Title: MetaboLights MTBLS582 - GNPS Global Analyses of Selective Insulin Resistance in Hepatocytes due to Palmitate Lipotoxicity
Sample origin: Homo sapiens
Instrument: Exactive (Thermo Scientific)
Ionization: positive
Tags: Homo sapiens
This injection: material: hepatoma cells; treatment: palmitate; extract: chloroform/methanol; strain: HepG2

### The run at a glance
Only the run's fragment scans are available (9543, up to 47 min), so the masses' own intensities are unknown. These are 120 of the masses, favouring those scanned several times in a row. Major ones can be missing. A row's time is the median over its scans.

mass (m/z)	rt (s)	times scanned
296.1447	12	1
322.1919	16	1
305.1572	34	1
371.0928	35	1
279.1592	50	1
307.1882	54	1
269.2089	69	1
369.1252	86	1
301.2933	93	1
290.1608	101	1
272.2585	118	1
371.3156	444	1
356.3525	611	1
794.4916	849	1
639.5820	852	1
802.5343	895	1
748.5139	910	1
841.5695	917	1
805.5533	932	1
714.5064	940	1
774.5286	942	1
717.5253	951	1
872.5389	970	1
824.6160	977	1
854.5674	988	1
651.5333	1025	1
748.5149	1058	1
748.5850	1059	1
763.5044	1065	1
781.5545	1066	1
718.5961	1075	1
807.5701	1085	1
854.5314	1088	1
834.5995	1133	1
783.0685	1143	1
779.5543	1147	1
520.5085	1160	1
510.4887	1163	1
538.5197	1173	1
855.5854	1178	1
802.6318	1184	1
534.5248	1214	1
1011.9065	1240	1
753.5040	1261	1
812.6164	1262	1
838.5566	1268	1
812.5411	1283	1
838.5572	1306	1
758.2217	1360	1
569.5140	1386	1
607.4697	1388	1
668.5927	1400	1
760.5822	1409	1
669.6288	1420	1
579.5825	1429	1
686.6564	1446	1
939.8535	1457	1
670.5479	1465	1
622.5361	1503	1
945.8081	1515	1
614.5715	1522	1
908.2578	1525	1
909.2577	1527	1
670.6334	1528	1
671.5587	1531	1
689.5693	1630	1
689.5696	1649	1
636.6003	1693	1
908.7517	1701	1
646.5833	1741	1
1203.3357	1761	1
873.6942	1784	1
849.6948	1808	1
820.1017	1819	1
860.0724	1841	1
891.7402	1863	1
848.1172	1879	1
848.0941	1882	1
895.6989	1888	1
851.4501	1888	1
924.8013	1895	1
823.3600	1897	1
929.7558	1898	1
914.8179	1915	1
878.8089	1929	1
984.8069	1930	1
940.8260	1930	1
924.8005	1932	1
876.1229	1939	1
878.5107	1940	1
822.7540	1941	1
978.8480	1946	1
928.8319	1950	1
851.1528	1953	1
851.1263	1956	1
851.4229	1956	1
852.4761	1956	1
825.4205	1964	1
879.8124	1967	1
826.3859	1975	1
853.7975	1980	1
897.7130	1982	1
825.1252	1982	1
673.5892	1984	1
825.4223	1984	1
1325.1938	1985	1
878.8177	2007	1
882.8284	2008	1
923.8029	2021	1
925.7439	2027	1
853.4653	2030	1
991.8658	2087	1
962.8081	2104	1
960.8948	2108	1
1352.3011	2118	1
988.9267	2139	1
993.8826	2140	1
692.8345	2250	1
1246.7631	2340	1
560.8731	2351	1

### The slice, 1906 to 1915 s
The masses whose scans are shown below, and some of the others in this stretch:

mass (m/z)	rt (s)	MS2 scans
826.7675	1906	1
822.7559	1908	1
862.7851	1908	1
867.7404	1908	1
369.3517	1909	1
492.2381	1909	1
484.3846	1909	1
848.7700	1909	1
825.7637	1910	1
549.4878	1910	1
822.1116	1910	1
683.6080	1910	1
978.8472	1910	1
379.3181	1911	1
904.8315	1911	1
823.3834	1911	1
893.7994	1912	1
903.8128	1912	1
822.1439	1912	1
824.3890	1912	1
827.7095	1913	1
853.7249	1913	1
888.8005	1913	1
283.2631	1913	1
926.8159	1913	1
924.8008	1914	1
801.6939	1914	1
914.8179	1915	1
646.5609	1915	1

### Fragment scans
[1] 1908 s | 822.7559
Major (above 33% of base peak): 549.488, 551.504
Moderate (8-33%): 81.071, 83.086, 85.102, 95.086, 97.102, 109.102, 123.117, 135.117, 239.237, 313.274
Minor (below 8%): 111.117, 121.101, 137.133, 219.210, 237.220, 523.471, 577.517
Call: Level 3: TG 48:1 | C51H96O6 | [M+NH4]+.
Assigned peaks:
  239.237 C16H31O+
  137.133 C10H17+
  135.117 C10H15+
  123.117 C9H15+
  121.101 C9H13+
  111.117 C8H15+
  109.102 C8H13+
  97.102 C7H13+
  95.086 C7H11+
  85.102 C6H13+
  83.086 C6H11+
  81.071 C6H9+

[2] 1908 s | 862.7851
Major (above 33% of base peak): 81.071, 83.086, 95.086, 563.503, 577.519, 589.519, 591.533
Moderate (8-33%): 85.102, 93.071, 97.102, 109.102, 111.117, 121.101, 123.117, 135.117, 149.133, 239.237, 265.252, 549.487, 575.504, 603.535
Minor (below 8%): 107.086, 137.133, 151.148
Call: Lipid: TG 51:2 (C54H100O6, [M+NH4]+).
Assigned peaks:
  575.504 C37H67O4+
  239.237 C16H31O+
  151.148 C11H19+
  149.133 C11H17+
  137.133 C10H17+
  135.117 C10H15+
  123.117 C9H15+
  121.101 C9H13+
  111.117 C8H15+
  109.102 C8H13+
  107.086 C8H11+
  97.102 C7H13+
  95.086 C7H11+
  93.071 C7H9+
  85.102 C6H13+
  83.086 C6H11+
  81.071 C6H9+

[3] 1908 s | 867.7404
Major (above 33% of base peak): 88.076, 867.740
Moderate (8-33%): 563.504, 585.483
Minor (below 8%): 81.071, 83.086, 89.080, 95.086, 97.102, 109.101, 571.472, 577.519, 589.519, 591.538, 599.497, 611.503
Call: Elutes with scan 2, and the two masses fit one molecule, C54H100O6, as [M+NH4]+ there and [M+Na]+ here. So this ion is probably C54H100NaO6+.

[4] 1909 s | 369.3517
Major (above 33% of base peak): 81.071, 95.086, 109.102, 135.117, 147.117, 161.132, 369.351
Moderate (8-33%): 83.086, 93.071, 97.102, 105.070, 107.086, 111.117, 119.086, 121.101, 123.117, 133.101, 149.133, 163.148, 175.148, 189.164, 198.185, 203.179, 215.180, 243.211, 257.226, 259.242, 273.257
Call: [M+H-2H2O]+ of C27H48O2; a weak lead is 5-beta-cholestan-3-beta,6-beta-diol, CC(C)CCCC(C)C1CCC2C3CC(O)C4CC(O)CCC4(C)C3CCC12C or something close to it. (p = 0.68). Likely class: Steroids and steroid derivatives.
Assigned peaks:
  369.351 C27H45+ (precursor)
  243.211 C18H27+
  215.180 C16H23+
  189.164 C14H21+
  175.148 C13H19+
  163.148 C12H19+
  161.132 C12H17+
  149.133 C11H17+
  147.117 C11H15+
  135.117 C10H15+
  133.101 C10H13+
  123.117 C9H15+
  121.101 C9H13+
  119.086 C9H11+
  111.117 C8H15+
  109.102 C8H13+
  107.086 C8H11+
  105.070 C8H9+
  97.102 C7H13+
  95.086 C7H11+
  93.071 C7H9+
  83.086 C6H11+
  81.071 C6H9+

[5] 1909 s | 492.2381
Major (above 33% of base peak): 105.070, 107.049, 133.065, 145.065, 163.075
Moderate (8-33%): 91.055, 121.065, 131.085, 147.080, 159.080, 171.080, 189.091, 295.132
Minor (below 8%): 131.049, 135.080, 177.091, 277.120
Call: Likely formula C29H30O6 ([M+NH4]+, ion C29H34NO6+). (p = 0.98). Likely class: Benzene and substituted derivatives.
Structure candidates for C29H30O6 [M+NH4]+, most likely first:
  c1ccc(OCC2CO2)c(Cc2cccc(Cc3ccccc3OCC3CO3)c2OCC2CO2)c1: 9%
  CC(c1ccc(OCC2CO2)cc1)(c1ccc(OCC2CO2)cc1)c1ccc(OCC2CO2)cc1: 6%
  c1cc(OCC2CO2)ccc1Cc1ccc(Cc2ccc(OCC3CO3)cc2)c(OCC2CO2)c1: 4%
  something else: 81%
Assigned peaks:
  189.091 C12H13O2+
  163.075 C10H11O2+
  159.080 C11H11O+
  147.080 C10H11O+
  145.065 C10H9O+
  135.080 C9H11O+
  133.065 C9H9O+
  131.085 C10H11+
  131.049 C9H7O+
  121.065 C8H9O+
  107.049 C7H7O+
  105.070 C8H9+
  91.055 C7H7+

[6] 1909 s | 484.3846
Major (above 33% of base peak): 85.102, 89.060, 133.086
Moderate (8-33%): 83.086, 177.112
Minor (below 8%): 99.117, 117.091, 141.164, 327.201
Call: [M+NH4]+ of C24H50O8; a weak lead is CCCCCCCCCCOCCOCCOCCOCCOCCOCCOCCO or something close to it. (p = 0.54).
Assigned peaks:
  177.112 C8H17O4+
  141.164 C10H21+
  133.086 C6H13O3+
  117.091 C6H13O2+
  99.117 C7H15+
  89.060 C4H9O2+
  85.102 C6H13+
  83.086 C6H11+

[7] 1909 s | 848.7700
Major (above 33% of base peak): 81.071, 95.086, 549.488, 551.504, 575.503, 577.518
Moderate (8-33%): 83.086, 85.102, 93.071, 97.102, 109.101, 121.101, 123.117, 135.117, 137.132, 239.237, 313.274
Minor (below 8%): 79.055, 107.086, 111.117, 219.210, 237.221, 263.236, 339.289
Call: triacylglycerol; TG 50:2; C53H98O6; [M+NH4]+.
Assigned peaks:
  551.504 C35H67O4+
  137.132 C10H17+
  135.117 C10H15+
  123.117 C9H15+
  121.101 C9H13+
  111.117 C8H15+
  109.101 C8H13+
  107.086 C8H11+
  97.102 C7H13+
  95.086 C7H11+
  93.071 C7H9+
  85.102 C6H13+
  83.086 C6H11+
  81.071 C6H9+
  79.055 C6H7+

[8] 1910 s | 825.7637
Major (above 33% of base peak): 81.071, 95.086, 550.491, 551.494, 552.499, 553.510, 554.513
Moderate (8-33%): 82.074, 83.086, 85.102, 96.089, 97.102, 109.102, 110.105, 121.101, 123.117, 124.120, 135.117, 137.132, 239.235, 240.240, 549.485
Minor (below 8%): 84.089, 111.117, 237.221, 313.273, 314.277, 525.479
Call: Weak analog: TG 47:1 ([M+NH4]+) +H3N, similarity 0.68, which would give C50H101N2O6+. By mass alone: 123.117 C9H15+, 121.101 C9H13+, 111.117 C8H15+, 109.102 C8H13+, 97.102 C7H13+, 95.086 C7H11+, 85.102 C6H13+, 83.086 C6H11+, 81.071 C6H9+.

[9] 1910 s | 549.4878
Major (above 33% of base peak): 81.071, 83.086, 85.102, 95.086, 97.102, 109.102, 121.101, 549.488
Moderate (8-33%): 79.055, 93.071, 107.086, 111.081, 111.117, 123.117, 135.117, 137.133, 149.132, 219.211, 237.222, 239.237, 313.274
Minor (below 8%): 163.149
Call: Likely formula C35H66O5 ([M+H-H2O]+, ion C35H65O4+). (p = 0.92). Likely class: Glycerolipids.
Assigned peaks:
  549.488 C35H65O4+ (precursor)
  313.274 C19H37O3+
  239.237 C16H31O+
  237.222 C16H29O+
  219.211 C16H27+
  163.149 C12H19+
  149.132 C11H17+
  137.133 C10H17+
  135.117 C10H15+
  123.117 C9H15+
  121.101 C9H13+
  111.117 C8H15+
  111.081 C7H11O+
  109.102 C8H13+
  107.086 C8H11+
  97.102 C7H13+
  95.086 C7H11+
  93.071 C7H9+
  85.102 C6H13+
  83.086 C6H11+
  81.071 C6H9+
  79.055 C6H7+

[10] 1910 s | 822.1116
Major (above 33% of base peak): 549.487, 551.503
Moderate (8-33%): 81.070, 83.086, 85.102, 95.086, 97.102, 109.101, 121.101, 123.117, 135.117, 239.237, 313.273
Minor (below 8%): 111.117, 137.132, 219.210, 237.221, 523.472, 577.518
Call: By mass alone: 123.117 C9H15+, 121.101 C9H13+, 111.117 C8H15+, 109.101 C8H13+, 97.102 C7H13+, 95.086 C7H11+, 85.102 C6H13+, 83.086 C6H11+, 81.070 C6H9+.

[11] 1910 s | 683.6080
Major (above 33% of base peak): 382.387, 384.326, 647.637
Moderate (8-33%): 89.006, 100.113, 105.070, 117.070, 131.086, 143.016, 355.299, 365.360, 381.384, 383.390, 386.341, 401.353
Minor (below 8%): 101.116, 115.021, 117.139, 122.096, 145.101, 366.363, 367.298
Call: By mass alone: 131.086 C10H11+, 117.139 C6H17N2+, 117.070 C9H9+, 105.070 C8H9+, 100.113 C6H14N+.

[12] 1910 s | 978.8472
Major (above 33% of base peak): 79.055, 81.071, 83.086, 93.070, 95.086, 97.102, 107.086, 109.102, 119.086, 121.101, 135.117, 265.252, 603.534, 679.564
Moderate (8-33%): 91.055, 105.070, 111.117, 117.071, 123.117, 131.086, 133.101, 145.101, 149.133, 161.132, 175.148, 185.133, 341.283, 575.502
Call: Likely formula C63H108O6 ([M+NH4]+, ion C63H112NO6+). (p = 0.98). Likely class: Glycerolipids.
Assigned peaks:
  185.133 C14H17+
  175.148 C13H19+
  149.133 C11H17+
  145.101 C11H13+
  135.117 C10H15+
  133.101 C10H13+
  131.086 C10H11+
  123.117 C9H15+
  121.101 C9H13+
  119.086 C9H11+
  117.071 C9H9+
  111.117 C8H15+
  109.102 C8H13+
  107.086 C8H11+
  105.070 C8H9+
  97.102 C7H13+
  95.086 C7H11+
  93.070 C7H9+
  91.055 C7H7+
  83.086 C6H11+
  81.071 C6H9+
  79.055 C6H7+

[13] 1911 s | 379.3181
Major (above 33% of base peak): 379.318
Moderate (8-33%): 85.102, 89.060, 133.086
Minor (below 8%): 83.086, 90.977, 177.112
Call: Best ion formula, uncertain: C22H44NaO3+. (p = 0.59).
Assigned peaks:
  379.318 C22H44NaO3+ (precursor)
  85.102 C6H13+
  83.086 C6H11+

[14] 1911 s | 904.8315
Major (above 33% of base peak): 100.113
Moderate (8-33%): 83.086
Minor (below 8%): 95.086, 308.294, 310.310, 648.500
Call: Ion formula C57H110NO6+; adduct and structure open. (p = 0.93).
Assigned peaks:
  95.086 C7H11+
  83.086 C6H11+

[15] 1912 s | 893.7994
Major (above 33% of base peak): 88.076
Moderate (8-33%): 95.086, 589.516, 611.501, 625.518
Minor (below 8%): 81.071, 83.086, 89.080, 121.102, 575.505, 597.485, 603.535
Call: By mass alone: 121.102 C9H13+, 95.086 C7H11+, 88.076 C4H10NO+, 83.086 C6H11+, 81.071 C6H9+.

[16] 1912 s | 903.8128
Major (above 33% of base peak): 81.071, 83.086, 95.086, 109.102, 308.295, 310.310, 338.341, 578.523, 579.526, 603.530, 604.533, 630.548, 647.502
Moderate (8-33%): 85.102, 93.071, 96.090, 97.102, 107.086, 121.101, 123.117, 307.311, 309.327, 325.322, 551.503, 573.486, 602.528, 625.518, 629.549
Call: By mass alone: 123.117 C9H15+, 121.101 C9H13+, 109.102 C8H13+, 107.086 C8H11+, 97.102 C7H13+, 95.086 C7H11+, 93.071 C7H9+, 85.102 C6H13+, 83.086 C6H11+, 81.071 C6H9+.

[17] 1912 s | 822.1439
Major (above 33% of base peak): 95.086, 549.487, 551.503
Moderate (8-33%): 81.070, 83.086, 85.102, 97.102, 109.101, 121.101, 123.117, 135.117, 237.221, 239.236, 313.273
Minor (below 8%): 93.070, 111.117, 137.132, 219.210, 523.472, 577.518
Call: By mass alone: 123.117 C9H15+, 121.101 C9H13+, 111.117 C8H15+, 109.101 C8H13+, 97.102 C7H13+, 95.086 C7H11+, 85.102 C6H13+, 83.086 C6H11+, 81.070 C6H9+.

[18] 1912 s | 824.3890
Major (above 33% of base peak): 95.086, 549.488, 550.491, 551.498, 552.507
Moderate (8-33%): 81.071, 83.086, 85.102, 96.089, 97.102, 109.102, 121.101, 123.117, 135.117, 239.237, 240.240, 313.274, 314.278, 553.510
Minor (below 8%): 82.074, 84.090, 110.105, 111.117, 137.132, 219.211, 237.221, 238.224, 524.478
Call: By mass alone: 135.117 C10H15+, 123.117 C9H15+, 121.101 C9H13+, 111.117 C8H15+, 109.102 C8H13+, 97.102 C7H13+, 95.086 C7H11+, 85.102 C6H13+, 83.086 C6H11+, 81.071 C6H9+.

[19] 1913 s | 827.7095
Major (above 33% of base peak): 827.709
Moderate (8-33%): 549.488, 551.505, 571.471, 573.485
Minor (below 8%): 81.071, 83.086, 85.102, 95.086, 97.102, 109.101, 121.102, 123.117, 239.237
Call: Comes out with scan 1, and together they fit one molecule, C51H96O6, as [M+NH4]+ there and [M+Na]+ here. So this ion is probably C51H96NaO6+.
Assigned peaks:
  827.709 C51H96NaO6+ (precursor)
  571.471 C35H64NaO4+
  123.117 C9H15+
  121.102 C9H13+
  109.101 C8H13+
  97.102 C7H13+
  95.086 C7H11+
  85.102 C6H13+
  83.086 C6H11+
  81.071 C6H9+

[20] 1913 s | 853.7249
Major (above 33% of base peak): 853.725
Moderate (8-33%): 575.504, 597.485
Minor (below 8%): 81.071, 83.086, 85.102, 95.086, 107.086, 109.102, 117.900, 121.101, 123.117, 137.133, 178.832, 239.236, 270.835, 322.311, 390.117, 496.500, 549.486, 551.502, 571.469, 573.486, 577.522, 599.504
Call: Elutes with scan 7, and together they fit one molecule, C53H98O6, as [M+NH4]+ there and [M+Na]+ here. The ion is then C53H98NaO6+.
Assigned peaks:
  853.725 C53H98NaO6+ (precursor)
  577.522 C37H69O4+
  573.486 C35H66NaO4+
  551.502 C33H68NaO4+
  549.486 C33H66NaO4+
  137.133 C10H17+
  123.117 C9H15+
  121.101 C9H13+
  109.102 C8H13+
  107.086 C8H11+
  95.086 C7H11+
  85.102 C6H13+
  83.086 C6H11+
  81.071 C6H9+

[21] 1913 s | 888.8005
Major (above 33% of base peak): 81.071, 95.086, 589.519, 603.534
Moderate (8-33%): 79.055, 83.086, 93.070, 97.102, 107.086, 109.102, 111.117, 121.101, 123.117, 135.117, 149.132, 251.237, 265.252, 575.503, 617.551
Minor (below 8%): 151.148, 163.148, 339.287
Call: Lipid: TG 53:3 (C56H102O6, [M+NH4]+).
Assigned peaks:
  251.237 C17H31O+
  163.148 C12H19+
  151.148 C11H19+
  149.132 C11H17+
  135.117 C10H15+
  123.117 C9H15+
  121.101 C9H13+
  111.117 C8H15+
  109.102 C8H13+
  107.086 C8H11+
  97.102 C7H13+
  95.086 C7H11+
  93.070 C7H9+
  83.086 C6H11+
  81.071 C6H9+
  79.055 C6H7+

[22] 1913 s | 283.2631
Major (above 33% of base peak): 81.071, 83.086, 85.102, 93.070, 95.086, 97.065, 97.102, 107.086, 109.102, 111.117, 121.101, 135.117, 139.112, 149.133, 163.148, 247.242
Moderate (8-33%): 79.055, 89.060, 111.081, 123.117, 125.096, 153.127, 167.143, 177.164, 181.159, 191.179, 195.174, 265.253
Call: Ion formula C18H35O2+; adduct and structure open. (p = 1.00).
Assigned peaks:
  265.253 C18H33O+
  181.159 C12H21O+
  167.143 C11H19O+
  153.127 C10H17O+
  149.133 C11H17+
  139.112 C9H15O+
  135.117 C10H15+
  125.096 C8H13O+
  123.117 C9H15+
  121.101 C9H13+
  111.117 C8H15+
  111.081 C7H11O+
  109.102 C8H13+
  107.086 C8H11+
  97.102 C7H13+
  97.065 C6H9O+
  95.086 C7H11+
  93.070 C7H9+
  85.102 C6H13+
  83.086 C6H11+
  81.071 C6H9+
  79.055 C6H7+

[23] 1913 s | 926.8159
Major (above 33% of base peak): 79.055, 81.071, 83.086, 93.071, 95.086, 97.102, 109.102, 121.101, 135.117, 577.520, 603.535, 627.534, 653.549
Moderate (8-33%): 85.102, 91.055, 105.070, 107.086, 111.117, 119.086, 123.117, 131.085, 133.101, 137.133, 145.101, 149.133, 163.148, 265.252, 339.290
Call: Level 3: TG 56:5 | C59H104O6 | [M+NH4]+.
Assigned peaks:
  577.520 C37H69O4+
  339.290 C21H39O3+
  163.148 C12H19+
  149.133 C11H17+
  145.101 C11H13+
  137.133 C10H17+
  135.117 C10H15+
  133.101 C10H13+
  131.085 C10H11+
  123.117 C9H15+
  121.101 C9H13+
  119.086 C9H11+
  111.117 C8H15+
  109.102 C8H13+
  107.086 C8H11+
  105.070 C8H9+
  97.102 C7H13+
  95.086 C7H11+
  93.071 C7H9+
  91.055 C7H7+
  85.102 C6H13+
  83.086 C6H11+
  81.071 C6H9+
  79.055 C6H7+

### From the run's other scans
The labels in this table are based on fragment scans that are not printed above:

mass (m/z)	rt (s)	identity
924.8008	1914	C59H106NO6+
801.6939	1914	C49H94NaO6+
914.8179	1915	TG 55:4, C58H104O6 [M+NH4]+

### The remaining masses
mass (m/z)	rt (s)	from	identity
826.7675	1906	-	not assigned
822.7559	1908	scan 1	TG 48:1, C51H96O6 [M+NH4]+
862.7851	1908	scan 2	TG 51:2, C54H100O6 [M+NH4]+
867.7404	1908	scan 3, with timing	probably [M+Na]+ of the molecule that gives 862.7851 (TG 51:2)
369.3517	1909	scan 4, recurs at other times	tentatively 5-beta-cholestan-3-beta,6-beta-diol or an isomer, C27H48O2 [M+H-2H2O]+ (perhaps background, or a peak's tail)
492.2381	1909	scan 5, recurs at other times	probably C29H30O6 [M+NH4]+ (perhaps background, or a peak's tail)
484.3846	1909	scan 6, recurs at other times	tentatively CCCCCCCCCCOCCOCCOCCOCCOCCOCCOCCO or an isomer, C24H50O8 [M+NH4]+, usually a lab contaminant (perhaps background, or a peak's tail)
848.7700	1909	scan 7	TG 50:2, C53H98O6 [M+NH4]+
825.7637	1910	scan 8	not assigned
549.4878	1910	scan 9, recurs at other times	probably C35H66O5 [M+H-H2O]+ (perhaps background, or a peak's tail)
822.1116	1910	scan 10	not assigned
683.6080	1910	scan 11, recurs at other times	not assigned (perhaps background, or a peak's tail)
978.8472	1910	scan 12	probably C63H108O6 [M+NH4]+
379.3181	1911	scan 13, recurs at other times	tentatively C22H44NaO3+ (perhaps background, or a peak's tail)
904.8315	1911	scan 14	C57H110NO6+
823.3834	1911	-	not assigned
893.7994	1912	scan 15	not assigned
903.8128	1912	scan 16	not assigned
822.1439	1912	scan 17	not assigned
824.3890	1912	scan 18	not assigned
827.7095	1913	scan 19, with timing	probably [M+Na]+ of the molecule that gives 822.7559 (TG 48:1)
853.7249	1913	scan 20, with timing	probably [M+Na]+ of the molecule that gives 848.7700 (TG 50:2)
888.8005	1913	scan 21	TG 53:3, C56H102O6 [M+NH4]+
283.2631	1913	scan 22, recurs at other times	C18H35O2+ (perhaps background, or a peak's tail)
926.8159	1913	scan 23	TG 56:5, C59H104O6 [M+NH4]+
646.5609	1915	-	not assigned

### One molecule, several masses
- At 1908 s, 2 masses probably come from one molecule, TG 48:1 (C51H96O6): 822.7559 [M+NH4]+ and 827.7095 [M+Na]+.
- At 1908 s, 2 masses probably come from one molecule, TG 51:2 (C54H100O6): 862.7851 [M+NH4]+ and 867.7404 [M+Na]+.
- At 1909 s, 2 masses probably come from one molecule, TG 50:2 (C53H98O6): 848.7700 [M+NH4]+ and 853.7249 [M+Na]+.